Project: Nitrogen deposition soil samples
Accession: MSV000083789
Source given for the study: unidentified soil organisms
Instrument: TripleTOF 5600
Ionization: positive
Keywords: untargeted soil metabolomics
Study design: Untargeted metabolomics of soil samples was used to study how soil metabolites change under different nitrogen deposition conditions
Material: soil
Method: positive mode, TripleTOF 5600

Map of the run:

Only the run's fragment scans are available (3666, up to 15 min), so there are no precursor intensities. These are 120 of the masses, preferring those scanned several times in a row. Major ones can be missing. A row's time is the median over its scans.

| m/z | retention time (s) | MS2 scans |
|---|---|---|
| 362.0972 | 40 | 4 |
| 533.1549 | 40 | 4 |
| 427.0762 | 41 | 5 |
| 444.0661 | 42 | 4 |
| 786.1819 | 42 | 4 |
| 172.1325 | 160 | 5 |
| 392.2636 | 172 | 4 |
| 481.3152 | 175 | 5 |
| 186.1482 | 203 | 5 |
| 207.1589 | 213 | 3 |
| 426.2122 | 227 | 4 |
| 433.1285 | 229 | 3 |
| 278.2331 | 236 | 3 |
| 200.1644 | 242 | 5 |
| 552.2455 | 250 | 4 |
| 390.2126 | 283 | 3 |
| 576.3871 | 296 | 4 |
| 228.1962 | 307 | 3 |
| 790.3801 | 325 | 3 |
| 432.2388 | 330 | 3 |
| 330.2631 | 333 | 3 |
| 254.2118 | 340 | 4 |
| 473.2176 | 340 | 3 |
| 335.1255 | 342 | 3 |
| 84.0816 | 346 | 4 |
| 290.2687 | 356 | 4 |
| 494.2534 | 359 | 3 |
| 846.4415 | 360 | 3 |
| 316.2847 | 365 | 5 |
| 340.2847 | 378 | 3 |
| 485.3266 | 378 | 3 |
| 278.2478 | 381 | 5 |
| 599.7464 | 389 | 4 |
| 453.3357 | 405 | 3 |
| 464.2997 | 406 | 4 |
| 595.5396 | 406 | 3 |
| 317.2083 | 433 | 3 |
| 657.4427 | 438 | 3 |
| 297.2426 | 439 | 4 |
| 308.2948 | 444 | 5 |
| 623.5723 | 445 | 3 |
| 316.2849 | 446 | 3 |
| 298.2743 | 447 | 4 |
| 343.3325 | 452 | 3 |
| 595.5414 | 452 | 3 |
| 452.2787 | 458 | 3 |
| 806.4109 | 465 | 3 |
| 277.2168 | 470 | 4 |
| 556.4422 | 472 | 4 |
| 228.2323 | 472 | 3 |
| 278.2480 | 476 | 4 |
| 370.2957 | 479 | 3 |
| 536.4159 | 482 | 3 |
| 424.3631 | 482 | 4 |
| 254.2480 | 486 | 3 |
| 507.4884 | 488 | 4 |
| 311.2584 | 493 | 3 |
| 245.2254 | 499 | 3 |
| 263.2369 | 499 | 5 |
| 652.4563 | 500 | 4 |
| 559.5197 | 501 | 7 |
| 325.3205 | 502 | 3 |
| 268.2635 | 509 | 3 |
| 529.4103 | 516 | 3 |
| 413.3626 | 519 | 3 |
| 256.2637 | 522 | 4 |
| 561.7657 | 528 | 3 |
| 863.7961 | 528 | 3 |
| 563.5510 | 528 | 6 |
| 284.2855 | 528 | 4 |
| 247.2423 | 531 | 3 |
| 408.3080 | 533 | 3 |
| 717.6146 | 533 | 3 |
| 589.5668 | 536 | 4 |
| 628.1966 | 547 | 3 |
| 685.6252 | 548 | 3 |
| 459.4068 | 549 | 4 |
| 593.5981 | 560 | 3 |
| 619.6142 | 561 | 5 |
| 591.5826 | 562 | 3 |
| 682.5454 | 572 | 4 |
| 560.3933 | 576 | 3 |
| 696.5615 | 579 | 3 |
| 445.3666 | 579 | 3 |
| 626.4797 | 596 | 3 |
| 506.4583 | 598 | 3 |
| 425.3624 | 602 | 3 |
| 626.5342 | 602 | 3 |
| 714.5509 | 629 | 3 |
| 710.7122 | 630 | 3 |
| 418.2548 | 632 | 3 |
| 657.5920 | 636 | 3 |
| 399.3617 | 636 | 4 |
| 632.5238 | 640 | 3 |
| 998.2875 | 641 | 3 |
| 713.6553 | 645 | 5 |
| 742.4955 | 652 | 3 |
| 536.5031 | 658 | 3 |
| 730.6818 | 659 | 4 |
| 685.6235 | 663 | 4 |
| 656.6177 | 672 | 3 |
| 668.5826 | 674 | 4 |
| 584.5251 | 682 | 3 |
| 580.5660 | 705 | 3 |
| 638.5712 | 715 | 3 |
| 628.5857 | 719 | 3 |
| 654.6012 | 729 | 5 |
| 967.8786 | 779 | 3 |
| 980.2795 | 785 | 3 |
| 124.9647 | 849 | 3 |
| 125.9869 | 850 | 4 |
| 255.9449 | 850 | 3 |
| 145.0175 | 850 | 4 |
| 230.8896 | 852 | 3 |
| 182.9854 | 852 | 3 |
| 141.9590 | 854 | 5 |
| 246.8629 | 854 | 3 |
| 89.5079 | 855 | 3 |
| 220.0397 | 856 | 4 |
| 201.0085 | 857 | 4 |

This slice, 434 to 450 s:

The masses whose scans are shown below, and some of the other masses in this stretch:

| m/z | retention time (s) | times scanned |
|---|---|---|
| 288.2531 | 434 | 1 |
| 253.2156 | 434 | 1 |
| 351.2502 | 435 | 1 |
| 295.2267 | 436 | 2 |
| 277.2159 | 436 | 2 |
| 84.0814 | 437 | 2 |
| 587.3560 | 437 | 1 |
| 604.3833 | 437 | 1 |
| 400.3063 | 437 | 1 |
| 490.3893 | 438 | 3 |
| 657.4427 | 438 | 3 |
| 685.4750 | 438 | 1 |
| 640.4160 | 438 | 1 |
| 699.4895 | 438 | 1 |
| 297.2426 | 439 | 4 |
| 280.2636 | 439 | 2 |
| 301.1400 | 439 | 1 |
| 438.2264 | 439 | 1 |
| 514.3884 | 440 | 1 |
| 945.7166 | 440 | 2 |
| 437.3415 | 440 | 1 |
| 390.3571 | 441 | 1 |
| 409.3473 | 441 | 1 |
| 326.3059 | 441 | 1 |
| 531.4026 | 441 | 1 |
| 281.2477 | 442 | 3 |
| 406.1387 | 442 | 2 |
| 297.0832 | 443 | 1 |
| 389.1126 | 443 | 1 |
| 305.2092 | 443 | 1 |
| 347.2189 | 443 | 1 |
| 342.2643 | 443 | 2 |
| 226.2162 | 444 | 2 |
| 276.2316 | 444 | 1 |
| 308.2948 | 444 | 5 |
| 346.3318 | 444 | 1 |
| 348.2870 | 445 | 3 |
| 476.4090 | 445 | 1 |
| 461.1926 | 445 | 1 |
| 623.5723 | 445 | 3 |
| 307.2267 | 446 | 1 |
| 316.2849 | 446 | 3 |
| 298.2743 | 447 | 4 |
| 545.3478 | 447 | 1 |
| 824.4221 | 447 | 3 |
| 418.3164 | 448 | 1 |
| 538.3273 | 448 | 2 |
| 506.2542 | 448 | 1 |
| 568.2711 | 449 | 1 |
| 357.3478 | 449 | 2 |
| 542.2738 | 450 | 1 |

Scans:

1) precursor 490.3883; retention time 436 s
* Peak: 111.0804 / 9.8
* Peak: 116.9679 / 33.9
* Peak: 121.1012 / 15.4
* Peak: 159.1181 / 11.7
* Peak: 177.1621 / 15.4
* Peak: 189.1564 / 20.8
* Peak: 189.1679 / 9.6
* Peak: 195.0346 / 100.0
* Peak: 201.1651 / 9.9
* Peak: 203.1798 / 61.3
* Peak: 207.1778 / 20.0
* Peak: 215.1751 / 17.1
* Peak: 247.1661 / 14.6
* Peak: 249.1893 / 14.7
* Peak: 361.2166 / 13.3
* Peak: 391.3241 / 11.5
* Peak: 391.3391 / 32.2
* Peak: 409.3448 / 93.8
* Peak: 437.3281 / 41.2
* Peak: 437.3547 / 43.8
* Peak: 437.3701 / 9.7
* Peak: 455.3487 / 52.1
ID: Ion formula probably C30H52NO4+.

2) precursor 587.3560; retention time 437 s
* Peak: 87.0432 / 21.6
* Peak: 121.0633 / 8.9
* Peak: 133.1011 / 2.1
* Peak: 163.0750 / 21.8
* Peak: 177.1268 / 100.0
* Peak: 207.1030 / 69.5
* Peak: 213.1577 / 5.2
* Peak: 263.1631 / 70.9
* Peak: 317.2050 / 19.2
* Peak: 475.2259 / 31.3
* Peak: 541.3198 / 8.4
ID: Level 2: C34H50O8 | [M+H]+ | CC(C)(C)c1cc(CCC(=O)OCCOCCOCCOC(=O)CCc2cc(C)c(O)c(C(C)(C)C)c2)cc(C)c1O Stereochemistry is not determined.
Peak assignments:
- 87.0432: C4H7O2+
- 163.0750: C10H11O2+
- 177.1268: C12H17O+ from *Cc1cc(C)c(O)c(C(C)(C)C)c1
- 207.1030: C12H15O3+
- 263.1631: C16H23O3+ from *CCOC(=O)CCc1cc(C)c(O)c(C(C)(C)C)c1

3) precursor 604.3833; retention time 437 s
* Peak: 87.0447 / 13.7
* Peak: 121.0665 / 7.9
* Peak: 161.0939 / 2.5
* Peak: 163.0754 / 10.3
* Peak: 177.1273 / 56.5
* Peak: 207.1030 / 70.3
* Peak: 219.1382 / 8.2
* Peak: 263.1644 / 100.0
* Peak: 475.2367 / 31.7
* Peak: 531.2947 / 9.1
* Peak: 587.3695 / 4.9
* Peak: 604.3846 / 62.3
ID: Appears at about the same time as scan 2, and the two masses fit one molecule, C34H50O8, as [M+H]+ there and [M+NH4]+ here. [M+NH4]+ of C34H50O8: Cc1cc(CCC(=O)OCCOCCOCCOC(=O)CCc2cc(C)c(O)c(C(C)(C)C)c2)cc(C(C)(C)C)c1O, or an isomer much like it. Estimated probability 0.96. Likely class: Benzene and substituted derivatives.
Chance of each structure for C34H50O8 [M+NH4]+:
- Cc1cc(CCC(=O)OCCOCCOCCOC(=O)CCc2cc(C)c(O)c(C(C)(C)C)c2)cc(C(C)(C)C)c1O, p=0.40
- Cc1cc(O)c(C(C)(C)C)cc1CCC(=O)OCCOCCOCCOC(=O)CCc1cc(C(C)(C)C)c(O)cc1C, p=0.05
- none of these, p=0.55
Peak assignments:
- 87.0447: C4H7O2+
- 163.0754: C10H11O2+
- 177.1273: C12H17O+
- 207.1030: C12H15O3+
- 219.1382: C14H19O2+
- 263.1644: C16H23O3+
- 531.2947: C30H43O8+ loss of C4H11N
- 604.3846: precursor

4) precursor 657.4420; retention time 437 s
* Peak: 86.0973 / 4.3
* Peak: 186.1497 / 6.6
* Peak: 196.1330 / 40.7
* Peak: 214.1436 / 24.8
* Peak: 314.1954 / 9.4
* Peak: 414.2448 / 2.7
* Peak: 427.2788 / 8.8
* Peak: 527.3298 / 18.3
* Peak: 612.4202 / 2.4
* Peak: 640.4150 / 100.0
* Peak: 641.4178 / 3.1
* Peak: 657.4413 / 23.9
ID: C33H57N3O9, seen as [M+NH4]+. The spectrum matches Enniatin B, C1(C(C)C)OC(=O)C(C(C)C)N(C)C(=O)C(C(C)C)OC(=O)C(C(C)C)N(C)C(=O)C(C(C)C)OC(=O)C(C(C)C)N(C)C1=O (MSI level 2).
Peak assignments:
- 196.1330: C11H18NO2+
- 214.1436: C11H20NO3+
- 527.3298: C27H47N2O8+
- 612.4202: C32H58N3O8+ loss of CH3NO
- 640.4150: C33H58N3O9+ loss of NH3
- 657.4413: precursor

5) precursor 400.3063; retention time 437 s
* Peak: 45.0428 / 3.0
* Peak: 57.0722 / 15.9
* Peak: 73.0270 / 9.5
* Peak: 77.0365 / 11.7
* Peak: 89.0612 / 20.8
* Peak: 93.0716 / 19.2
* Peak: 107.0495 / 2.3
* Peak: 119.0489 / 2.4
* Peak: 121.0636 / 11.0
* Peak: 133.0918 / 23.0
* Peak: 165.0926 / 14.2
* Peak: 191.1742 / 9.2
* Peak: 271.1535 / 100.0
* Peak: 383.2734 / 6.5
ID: [M+NH4]+ of C22H38O5, probably Triton X-45(n=4), CC(C)(C)CC(C)(C)c1ccc(OCCOCCOCCOCCO)cc1. This scan alone may not settle the call. Estimated probability 0.74.
Chance of each structure for C22H38O5 [M+NH4]+:
- Triton X-45(n=4), CC(C)(C)CC(C)(C)c1ccc(OCCOCCOCCOCCO)cc1, p=0.74
- none of these, p=0.26
Peak assignments:
- 121.0636: C8H9O+
- 271.1535: C14H23O5+ from *c1ccc(OCCOCCOCCOCCO)cc1

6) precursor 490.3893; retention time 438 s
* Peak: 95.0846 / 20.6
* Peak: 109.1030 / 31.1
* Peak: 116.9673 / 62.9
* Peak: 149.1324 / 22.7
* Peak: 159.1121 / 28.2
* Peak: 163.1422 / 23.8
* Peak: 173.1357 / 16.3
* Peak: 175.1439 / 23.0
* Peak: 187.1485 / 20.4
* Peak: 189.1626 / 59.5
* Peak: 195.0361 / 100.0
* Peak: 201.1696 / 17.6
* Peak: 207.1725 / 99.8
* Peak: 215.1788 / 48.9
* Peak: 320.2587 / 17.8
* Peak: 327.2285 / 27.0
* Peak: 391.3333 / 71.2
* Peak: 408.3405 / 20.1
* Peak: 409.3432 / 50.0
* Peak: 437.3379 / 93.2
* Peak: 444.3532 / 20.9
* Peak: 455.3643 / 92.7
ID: Ion formula C30H52NO4+; adduct and structure open.

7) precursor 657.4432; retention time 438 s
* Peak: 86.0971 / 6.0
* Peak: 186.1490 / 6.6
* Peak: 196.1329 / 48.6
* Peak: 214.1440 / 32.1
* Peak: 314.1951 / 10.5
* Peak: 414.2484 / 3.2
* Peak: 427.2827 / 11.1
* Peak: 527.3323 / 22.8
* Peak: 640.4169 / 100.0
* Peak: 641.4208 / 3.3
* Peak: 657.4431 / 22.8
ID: Putatively Enniatin B (C33H57N3O9, [M+NH4]+): N1(C)C(=O)C(C(C)C)OC(=O)C(C(C)C)N(C)C(=O)C(C(C)C)OC(=O)C(C(C)C)N(C)C(=O)C(C(C)C)OC(=O)C1C(C)C Regioisomers cannot be ruled out by MS2.
Peak assignments:
- 86.0971: C5H12N+
- 186.1490: C10H20NO2+
- 196.1329: C11H18NO2+
- 214.1440: C11H20NO3+
- 314.1951: C16H28NO5+
- 414.2484: C21H36NO7+
- 427.2827: C22H39N2O6+
- 527.3323: C27H47N2O8+
- 640.4169: C33H58N3O9+ loss of NH3
- 657.4431: precursor

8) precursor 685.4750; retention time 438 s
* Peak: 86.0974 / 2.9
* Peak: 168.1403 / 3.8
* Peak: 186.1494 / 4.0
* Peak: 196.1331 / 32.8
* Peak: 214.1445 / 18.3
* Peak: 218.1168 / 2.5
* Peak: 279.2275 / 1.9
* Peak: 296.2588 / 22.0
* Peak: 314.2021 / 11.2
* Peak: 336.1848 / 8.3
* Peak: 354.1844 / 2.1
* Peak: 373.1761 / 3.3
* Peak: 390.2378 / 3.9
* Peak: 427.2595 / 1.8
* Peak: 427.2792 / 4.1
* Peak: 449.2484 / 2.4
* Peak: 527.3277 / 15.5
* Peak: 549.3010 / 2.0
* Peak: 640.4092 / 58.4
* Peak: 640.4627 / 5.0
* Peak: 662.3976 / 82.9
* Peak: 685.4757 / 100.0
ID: Ion formula probably C35H65N4O9+.

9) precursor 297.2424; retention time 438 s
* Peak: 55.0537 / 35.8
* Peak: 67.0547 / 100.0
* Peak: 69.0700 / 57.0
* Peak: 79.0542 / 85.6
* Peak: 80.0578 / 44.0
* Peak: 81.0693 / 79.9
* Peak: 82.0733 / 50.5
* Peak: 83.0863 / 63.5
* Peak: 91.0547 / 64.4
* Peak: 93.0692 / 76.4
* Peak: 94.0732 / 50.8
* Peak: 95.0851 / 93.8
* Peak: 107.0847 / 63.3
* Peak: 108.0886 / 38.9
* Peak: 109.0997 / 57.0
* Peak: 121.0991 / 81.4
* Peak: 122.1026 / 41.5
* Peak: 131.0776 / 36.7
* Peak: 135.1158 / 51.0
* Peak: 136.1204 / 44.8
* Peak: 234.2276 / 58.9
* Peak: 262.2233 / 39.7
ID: Ion formula C18H33O3+; adduct and structure open. Some main peaks are unassigned, so the spectrum may be mixed.

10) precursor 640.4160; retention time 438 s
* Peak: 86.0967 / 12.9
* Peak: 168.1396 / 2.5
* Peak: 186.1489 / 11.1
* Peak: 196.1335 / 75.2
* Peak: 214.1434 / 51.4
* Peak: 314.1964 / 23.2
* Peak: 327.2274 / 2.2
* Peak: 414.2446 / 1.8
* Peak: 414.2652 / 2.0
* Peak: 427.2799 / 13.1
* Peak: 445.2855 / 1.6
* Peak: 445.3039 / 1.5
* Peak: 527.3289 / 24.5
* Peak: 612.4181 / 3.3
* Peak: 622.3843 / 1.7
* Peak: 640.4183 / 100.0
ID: Comes out with scan 4, and together they fit one molecule, C33H57N3O9, as [M+NH4]+ there and [M+H]+ here. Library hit: Enniatin B; C33H57N3O9; [M+H]+; CC(C)C1OC(=O)C(C(C)C)N(C)C(=O)C(C(C)C)OC(=O)C(C(C)C)N(C)C(=O)C(C(C)C)OC(=O)C(C(C)C)N(C)C1=O. Stereochemistry is not determined.
Peak assignments:
- 86.0967: C5H12N+
- 168.1396: C10H18NO+
- 186.1489: C10H20NO2+
- 196.1335: C11H18NO2+
- 214.1434: C11H20NO3+
- 314.1964: C16H28NO5+
- 327.2274: C17H31N2O4+
- 414.2446: C16H36N3O9+
- 427.2799: C22H39N2O6+
- 527.3289: C27H47N2O8+
- 640.4183: precursor

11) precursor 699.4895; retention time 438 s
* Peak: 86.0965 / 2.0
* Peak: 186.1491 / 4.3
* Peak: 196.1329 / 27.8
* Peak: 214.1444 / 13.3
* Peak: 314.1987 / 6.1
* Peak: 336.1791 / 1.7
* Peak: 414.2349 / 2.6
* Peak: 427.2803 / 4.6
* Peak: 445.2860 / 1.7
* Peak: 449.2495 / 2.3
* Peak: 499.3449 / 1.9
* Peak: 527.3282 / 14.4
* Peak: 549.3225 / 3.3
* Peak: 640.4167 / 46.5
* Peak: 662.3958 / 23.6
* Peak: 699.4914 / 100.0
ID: Ion C36H67N4O9+, likely [M+NH4]+ of C36H63N3O9; structure open. Estimated probability 0.83. Likely class: Peptidomimetics.
Peak assignments:
- 86.0965: C5H12N+
- 186.1491: C10H20NO2+
- 196.1329: C11H18NO2+
- 214.1444: C11H20NO3+
- 314.1987: C19H26N2O2+•
- 427.2803: C22H39N2O6+
- 449.2495: C20H37N2O9+
- 640.4167: C33H58N3O9+ loss of C3H9N
- 699.4914: precursor

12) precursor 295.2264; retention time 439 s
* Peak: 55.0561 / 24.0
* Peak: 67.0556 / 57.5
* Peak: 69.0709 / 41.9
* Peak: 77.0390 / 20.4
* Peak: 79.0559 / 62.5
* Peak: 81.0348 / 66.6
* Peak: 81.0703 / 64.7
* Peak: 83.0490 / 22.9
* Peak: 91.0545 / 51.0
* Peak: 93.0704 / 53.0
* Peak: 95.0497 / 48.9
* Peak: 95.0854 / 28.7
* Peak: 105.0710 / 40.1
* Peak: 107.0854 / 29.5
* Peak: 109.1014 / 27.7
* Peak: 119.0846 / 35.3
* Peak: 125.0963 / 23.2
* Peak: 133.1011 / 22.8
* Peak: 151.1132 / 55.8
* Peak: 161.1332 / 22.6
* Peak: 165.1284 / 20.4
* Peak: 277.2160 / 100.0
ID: Ion formula C18H31O3+; adduct and structure open. Estimated probability 1.00.
Peak assignments:
- 69.0709: C5H9+
- 77.0390: C6H5+
- 81.0703: C6H9+
- 83.0490: C5H7O+
- 91.0545: C7H7+
- 93.0704: C7H9+
- 95.0497: C6H7O+
- 95.0854: C7H11+
- 105.0710: C8H9+
- 107.0854: C8H11+
- 109.1014: C8H13+
- 119.0846: C9H11+
- 125.0963: C8H13O+
- 133.1011: C10H13+
- 161.1332: C12H17+
- 165.1284: C11H17O+
- 277.2160: C18H29O2+ loss of H2O

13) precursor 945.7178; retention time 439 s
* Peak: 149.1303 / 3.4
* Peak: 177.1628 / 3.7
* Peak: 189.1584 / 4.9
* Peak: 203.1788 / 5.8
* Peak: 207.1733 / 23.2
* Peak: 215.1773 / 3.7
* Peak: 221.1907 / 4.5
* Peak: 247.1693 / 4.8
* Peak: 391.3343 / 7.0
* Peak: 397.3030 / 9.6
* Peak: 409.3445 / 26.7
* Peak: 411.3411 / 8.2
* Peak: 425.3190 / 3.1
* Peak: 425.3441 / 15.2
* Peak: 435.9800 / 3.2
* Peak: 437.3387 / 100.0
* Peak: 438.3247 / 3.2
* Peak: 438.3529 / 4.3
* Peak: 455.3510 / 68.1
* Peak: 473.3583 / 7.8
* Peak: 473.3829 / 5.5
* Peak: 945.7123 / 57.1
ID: Ion formula C60H97O8+; adduct and structure open. Estimated probability 1.00. Likely class: Prenol lipids.
Peak assignments:
- 203.1788: C15H23+
- 207.1733: C14H23O+
- 221.1907: C15H25O+
- 247.1693: C16H23O2+
- 391.3343: C29H43+
- 409.3445: C29H45O+
- 425.3441: C29H45O2+
- 437.3387: C30H45O2+
- 455.3510: C30H47O3+
- 473.3829: C27H53O6+
- 945.7123: precursor

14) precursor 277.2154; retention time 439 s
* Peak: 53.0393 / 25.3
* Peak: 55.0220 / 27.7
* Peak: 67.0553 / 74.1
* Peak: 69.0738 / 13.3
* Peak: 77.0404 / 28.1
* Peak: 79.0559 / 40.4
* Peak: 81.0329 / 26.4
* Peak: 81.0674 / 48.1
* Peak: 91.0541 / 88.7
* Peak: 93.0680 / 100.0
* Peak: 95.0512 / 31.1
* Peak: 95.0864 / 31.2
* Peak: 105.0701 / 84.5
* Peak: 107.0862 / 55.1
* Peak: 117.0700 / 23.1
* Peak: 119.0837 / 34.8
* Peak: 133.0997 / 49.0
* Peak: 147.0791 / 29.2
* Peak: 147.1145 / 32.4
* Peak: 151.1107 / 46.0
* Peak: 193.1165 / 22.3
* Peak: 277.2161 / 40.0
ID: Ion formula C18H29O2+; adduct and structure open. This scan alone may not settle the call.

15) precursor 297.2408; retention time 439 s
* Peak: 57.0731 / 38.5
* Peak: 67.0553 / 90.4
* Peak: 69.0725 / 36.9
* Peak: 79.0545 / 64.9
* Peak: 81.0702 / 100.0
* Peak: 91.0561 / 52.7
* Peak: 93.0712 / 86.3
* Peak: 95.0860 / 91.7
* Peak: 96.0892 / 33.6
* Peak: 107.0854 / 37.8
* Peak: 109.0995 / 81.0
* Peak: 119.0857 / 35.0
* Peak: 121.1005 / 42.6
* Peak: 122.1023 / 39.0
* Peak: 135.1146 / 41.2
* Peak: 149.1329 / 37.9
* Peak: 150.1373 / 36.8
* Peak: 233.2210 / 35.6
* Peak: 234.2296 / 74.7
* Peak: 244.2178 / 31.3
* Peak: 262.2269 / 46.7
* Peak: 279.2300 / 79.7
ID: Ion formula C18H33O3+; adduct and structure open.

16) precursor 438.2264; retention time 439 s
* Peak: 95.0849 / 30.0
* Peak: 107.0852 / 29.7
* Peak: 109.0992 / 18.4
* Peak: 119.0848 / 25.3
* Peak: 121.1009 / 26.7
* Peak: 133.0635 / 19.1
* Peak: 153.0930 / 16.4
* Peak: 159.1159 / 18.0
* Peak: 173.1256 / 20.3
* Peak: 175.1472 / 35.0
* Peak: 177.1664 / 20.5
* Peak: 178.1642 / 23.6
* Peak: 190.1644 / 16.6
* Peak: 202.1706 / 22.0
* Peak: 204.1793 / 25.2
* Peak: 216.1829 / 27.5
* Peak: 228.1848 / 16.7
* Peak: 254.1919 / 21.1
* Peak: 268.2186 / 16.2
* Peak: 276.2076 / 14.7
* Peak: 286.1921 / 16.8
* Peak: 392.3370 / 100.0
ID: Small ions: 121.1009 C9H13+, 107.0852 C8H11+.

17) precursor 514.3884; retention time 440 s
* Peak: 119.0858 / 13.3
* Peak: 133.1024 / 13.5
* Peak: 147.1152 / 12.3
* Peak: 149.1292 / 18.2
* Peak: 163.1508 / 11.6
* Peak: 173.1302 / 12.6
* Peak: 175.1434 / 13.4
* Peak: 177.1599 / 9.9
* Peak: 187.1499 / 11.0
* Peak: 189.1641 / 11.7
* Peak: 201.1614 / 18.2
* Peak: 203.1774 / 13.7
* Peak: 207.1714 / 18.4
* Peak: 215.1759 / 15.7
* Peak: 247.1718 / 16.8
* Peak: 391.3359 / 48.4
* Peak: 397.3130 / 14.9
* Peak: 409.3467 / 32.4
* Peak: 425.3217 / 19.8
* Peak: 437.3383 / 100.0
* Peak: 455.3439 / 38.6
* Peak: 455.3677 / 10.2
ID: Ion formula probably C32H52NO4+. Estimated probability 0.81.
Chance of each structure for C32H48O4 [M+NH4]+:
- 3-Acetoxy-11-ursen-28,13-olide, CC(=O)OC1CCC2(C)C(CCC3(C)C2C=CC24OC(=O)C5(CCC(C)C(C)C52)CCC34C)C1(C)C, p=0.21
- Ananosic acid b, C=C1CC2C(=CCC3C(C)(C)C(OC(C)=O)CCC23C)C2(C)CCC(C(C)CCC=C(C)C(=O)O)C12, p=0.09
- CC(=O)OC1CCC2(C)C3CC4C(C)=C(C(C)CCC=C(C)C(=O)O)CCC4(C)C3=CCC2C1(C)C, p=0.04
- none of these, p=0.66
Peak assignments:
- 119.0858: C9H11+
- 133.1024: C10H13+
- 189.1641: C14H21+
- 391.3359: C29H43+
- 397.3130: C27H41O2+
- 409.3467: C29H45O+
- 425.3217: C32H41+
- 437.3383: C30H45O2+ loss of C2H7NO2

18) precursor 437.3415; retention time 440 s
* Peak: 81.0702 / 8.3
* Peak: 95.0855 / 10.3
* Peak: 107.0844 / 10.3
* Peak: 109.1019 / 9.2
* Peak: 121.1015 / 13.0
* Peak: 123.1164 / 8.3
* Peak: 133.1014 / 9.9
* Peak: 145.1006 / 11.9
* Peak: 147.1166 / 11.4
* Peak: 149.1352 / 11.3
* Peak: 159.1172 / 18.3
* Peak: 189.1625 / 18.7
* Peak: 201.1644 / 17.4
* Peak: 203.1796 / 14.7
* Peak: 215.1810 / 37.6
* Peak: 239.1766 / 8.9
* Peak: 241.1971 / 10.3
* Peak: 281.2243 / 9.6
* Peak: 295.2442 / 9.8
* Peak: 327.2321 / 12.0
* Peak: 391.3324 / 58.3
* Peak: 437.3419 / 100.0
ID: Ion formula C30H45O2+; adduct and structure open. Estimated probability 1.00.
Peak assignments:
- 81.0702: C6H9+
- 95.0855: C7H11+
- 107.0844: C8H11+
- 109.1019: C8H13+
- 121.1015: C9H13+
- 123.1164: C9H15+
- 133.1014: C10H13+
- 145.1006: C11H13+
- 147.1166: C11H15+
- 159.1172: C12H15+
- 189.1625: C14H21+
- 201.1644: C15H21+
- 203.1796: C15H23+
- 215.1810: C16H23+
- 281.2243: C21H29+
- 295.2442: C22H31+
- 327.2321: C22H31O2+
- 437.3419: precursor

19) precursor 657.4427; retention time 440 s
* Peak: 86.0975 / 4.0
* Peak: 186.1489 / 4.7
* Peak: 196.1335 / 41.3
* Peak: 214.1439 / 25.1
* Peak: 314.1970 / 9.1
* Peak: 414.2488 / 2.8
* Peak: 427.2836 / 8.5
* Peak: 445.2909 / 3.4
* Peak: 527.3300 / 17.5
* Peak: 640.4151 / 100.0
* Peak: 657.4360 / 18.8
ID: Neutral formula C33H57N3O9 ([M+NH4]+); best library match Enniatin B, SMILES CC(C)C1OC(=O)C(C(C)C)N(C)C(=O)C(C(C)C)OC(=O)C(C(C)C)N(C)C(=O)C(C(C)C)OC(=O)C(C(C)C)N(C)C1=O.
Peak assignments:
- 196.1335: C11H18NO2+
- 214.1439: C11H20NO3+
- 427.2836: C22H39N2O6+
- 445.2909: C22H41N2O7+
- 527.3300: C27H47N2O8+
- 640.4151: C33H58N3O9+ loss of NH3
- 657.4360: precursor

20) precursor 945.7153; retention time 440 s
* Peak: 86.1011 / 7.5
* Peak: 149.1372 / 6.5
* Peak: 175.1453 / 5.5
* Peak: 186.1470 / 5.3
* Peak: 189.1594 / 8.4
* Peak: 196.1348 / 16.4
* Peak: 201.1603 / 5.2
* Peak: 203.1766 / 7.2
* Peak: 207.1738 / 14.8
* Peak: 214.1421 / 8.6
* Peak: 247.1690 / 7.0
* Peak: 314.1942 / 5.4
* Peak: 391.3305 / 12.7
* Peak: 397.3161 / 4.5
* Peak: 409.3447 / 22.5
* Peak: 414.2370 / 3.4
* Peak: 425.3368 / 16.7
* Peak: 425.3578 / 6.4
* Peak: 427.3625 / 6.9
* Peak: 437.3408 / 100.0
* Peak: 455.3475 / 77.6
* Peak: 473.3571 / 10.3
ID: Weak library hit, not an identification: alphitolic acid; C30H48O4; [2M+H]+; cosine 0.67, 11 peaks.

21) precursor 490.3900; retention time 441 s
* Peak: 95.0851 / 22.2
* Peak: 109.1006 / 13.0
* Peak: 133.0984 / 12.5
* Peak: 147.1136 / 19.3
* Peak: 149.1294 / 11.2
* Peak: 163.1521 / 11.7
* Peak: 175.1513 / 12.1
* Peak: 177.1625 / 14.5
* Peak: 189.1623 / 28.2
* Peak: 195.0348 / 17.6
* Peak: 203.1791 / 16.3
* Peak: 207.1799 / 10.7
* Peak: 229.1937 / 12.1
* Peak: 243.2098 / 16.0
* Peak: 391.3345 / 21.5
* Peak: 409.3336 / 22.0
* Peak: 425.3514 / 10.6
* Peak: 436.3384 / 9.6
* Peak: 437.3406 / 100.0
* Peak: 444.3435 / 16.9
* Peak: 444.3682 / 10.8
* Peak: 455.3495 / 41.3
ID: Ion formula C30H52NO4+; adduct and structure open. Estimated probability 0.95.
Peak assignments:
- 95.0851: C7H11+
- 109.1006: C8H13+
- 177.1625: C13H21+
- 203.1791: C15H23+
- 229.1937: C17H25+
- 243.2098: C18H27+
- 391.3345: C29H43+
- 437.3406: C30H45O2+ loss of 2 H2O + NH3
- 455.3495: C30H47O3+ loss of H2O + NH3

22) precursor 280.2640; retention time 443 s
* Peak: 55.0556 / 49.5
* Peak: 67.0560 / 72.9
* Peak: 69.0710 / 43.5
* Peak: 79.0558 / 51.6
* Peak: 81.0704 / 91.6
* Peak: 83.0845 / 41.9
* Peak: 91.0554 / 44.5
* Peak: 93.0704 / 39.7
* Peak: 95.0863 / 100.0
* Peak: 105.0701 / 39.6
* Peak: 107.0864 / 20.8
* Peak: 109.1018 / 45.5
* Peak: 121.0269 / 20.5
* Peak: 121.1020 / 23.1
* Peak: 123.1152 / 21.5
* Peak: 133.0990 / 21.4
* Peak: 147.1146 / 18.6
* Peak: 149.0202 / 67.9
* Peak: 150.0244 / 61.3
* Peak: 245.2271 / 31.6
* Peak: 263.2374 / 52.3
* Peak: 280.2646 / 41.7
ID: Ion formula probably C18H34NO+. Estimated probability 0.88.
Peak assignments:
- 69.0710: C5H9+
- 81.0704: C6H9+
- 83.0845: C6H11+
- 91.0554: C7H7+
- 93.0704: C7H9+
- 95.0863: C7H11+
- 105.0701: C8H9+
- 107.0864: C8H11+
- 109.1018: C8H13+
- 121.1020: C9H13+
- 245.2271: C18H29+ loss of H2O + NH3
- 263.2374: C18H31O+ loss of NH3
- 280.2646: precursor

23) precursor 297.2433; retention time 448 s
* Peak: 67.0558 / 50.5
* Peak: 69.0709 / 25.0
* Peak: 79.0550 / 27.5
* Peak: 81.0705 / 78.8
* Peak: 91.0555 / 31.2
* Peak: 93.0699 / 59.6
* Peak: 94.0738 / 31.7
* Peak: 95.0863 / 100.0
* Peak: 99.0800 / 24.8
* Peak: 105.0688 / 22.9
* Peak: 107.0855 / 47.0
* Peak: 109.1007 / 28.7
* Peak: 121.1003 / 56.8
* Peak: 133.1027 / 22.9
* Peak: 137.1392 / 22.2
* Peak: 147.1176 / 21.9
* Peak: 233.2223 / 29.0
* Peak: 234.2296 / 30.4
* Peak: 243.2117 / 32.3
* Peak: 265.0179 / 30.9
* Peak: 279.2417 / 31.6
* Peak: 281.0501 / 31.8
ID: A weak lead: FA 18:2;O, C18H32O3, [M+H]+. Estimated probability 0.50.
Peak assignments:
- 69.0709: C5H9+
- 79.0550: C6H7+
- 81.0705: C6H9+
- 93.0699: C7H9+
- 95.0863: C7H11+
- 99.0800: C6H11O+
- 105.0688: C8H9+
- 107.0855: C8H11+
- 109.1007: C8H13+
- 121.1003: C9H13+
- 147.1176: C11H15+
- 243.2117: C18H27+ loss of 3 H2O

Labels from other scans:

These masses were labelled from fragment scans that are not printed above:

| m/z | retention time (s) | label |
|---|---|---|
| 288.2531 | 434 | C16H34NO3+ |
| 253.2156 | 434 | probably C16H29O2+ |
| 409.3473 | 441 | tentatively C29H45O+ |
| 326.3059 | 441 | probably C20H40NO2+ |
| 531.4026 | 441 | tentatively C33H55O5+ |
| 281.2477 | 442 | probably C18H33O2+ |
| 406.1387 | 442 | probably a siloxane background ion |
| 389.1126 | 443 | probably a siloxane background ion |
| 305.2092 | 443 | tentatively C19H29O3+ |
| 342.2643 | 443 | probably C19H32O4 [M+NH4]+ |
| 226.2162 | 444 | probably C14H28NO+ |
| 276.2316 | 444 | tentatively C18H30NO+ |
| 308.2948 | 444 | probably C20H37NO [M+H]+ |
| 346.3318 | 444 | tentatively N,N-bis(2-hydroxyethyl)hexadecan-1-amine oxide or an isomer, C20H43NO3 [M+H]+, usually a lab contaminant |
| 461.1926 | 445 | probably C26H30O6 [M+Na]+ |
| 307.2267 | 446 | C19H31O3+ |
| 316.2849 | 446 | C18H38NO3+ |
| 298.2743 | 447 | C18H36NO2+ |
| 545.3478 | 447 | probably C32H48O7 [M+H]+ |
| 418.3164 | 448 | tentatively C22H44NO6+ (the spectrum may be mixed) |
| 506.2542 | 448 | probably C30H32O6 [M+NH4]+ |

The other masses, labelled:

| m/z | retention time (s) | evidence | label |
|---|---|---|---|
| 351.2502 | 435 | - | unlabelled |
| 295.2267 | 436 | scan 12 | C18H31O3+ |
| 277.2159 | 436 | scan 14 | probably C18H29O2+ |
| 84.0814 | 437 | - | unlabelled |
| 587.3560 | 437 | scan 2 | putatively Cc1cc(CCC(=O)OCCOCCOCCOC(=O)CCc2cc(C)c(O)c(C(C)(C)C)c2)cc(C(C)(C)C)c1O, C34H50O8 [M+H]+, usually a lab contaminant |
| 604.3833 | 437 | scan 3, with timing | probably [M+NH4]+ of the molecule that gives 587.3560 (C34H50O8), usually a lab contaminant |
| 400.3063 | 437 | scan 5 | likely Triton X-45(n=4), C22H38O5 [M+NH4]+, usually a lab contaminant |
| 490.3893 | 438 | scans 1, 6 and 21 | tentatively C30H52NO4+ |
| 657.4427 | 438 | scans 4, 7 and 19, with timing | probably [M+NH4]+ of the molecule that gives 640.4160 (putatively Enniatin B) |
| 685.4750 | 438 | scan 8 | tentatively C35H65N4O9+ |
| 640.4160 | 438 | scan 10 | putatively Enniatin B, C33H57N3O9 [M+H]+ |
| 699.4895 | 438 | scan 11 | probably C36H63N3O9 [M+NH4]+ |
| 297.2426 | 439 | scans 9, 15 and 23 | tentatively FA 18:2;O, C18H32O3 [M+H]+ |
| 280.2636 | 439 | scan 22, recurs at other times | tentatively C18H34NO+ (perhaps background, or a peak's tail) |
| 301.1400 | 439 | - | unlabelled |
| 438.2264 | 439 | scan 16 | unlabelled |
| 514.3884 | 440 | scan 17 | tentatively C32H52NO4+ |
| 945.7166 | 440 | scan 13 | C60H97O8+ |
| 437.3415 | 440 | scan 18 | C30H45O2+ |
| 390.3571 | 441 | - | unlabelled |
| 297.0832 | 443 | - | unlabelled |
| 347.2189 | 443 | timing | probably [M+Na]+ of the molecule that gives 342.2643 (C19H32O4) |
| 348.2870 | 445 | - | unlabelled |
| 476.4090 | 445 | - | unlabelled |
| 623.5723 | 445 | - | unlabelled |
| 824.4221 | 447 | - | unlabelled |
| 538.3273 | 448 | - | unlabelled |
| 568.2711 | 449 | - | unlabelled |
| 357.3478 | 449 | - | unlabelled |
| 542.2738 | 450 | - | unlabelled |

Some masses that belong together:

- At 437 s, 2 masses probably come from one molecule, putatively Cc1cc(CCC(=O)OCCOCCOCCOC(=O)CCc2cc(C)c(O)c(C(C)(C)C)c2)cc(C(C)(C)C)c1O (C34H50O8), usually a lab contaminant: 587.3560 [M+H]+ and 604.3833 [M+NH4]+.
- At 438 s, 2 masses probably come from one molecule, putatively Enniatin B (C33H57N3O9): 640.4160 [M+H]+ and 657.4427 [M+NH4]+.
- At 443 s, 2 masses probably come from one molecule, C19H32O4: 342.2643 [M+NH4]+ and 347.2189 [M+Na]+.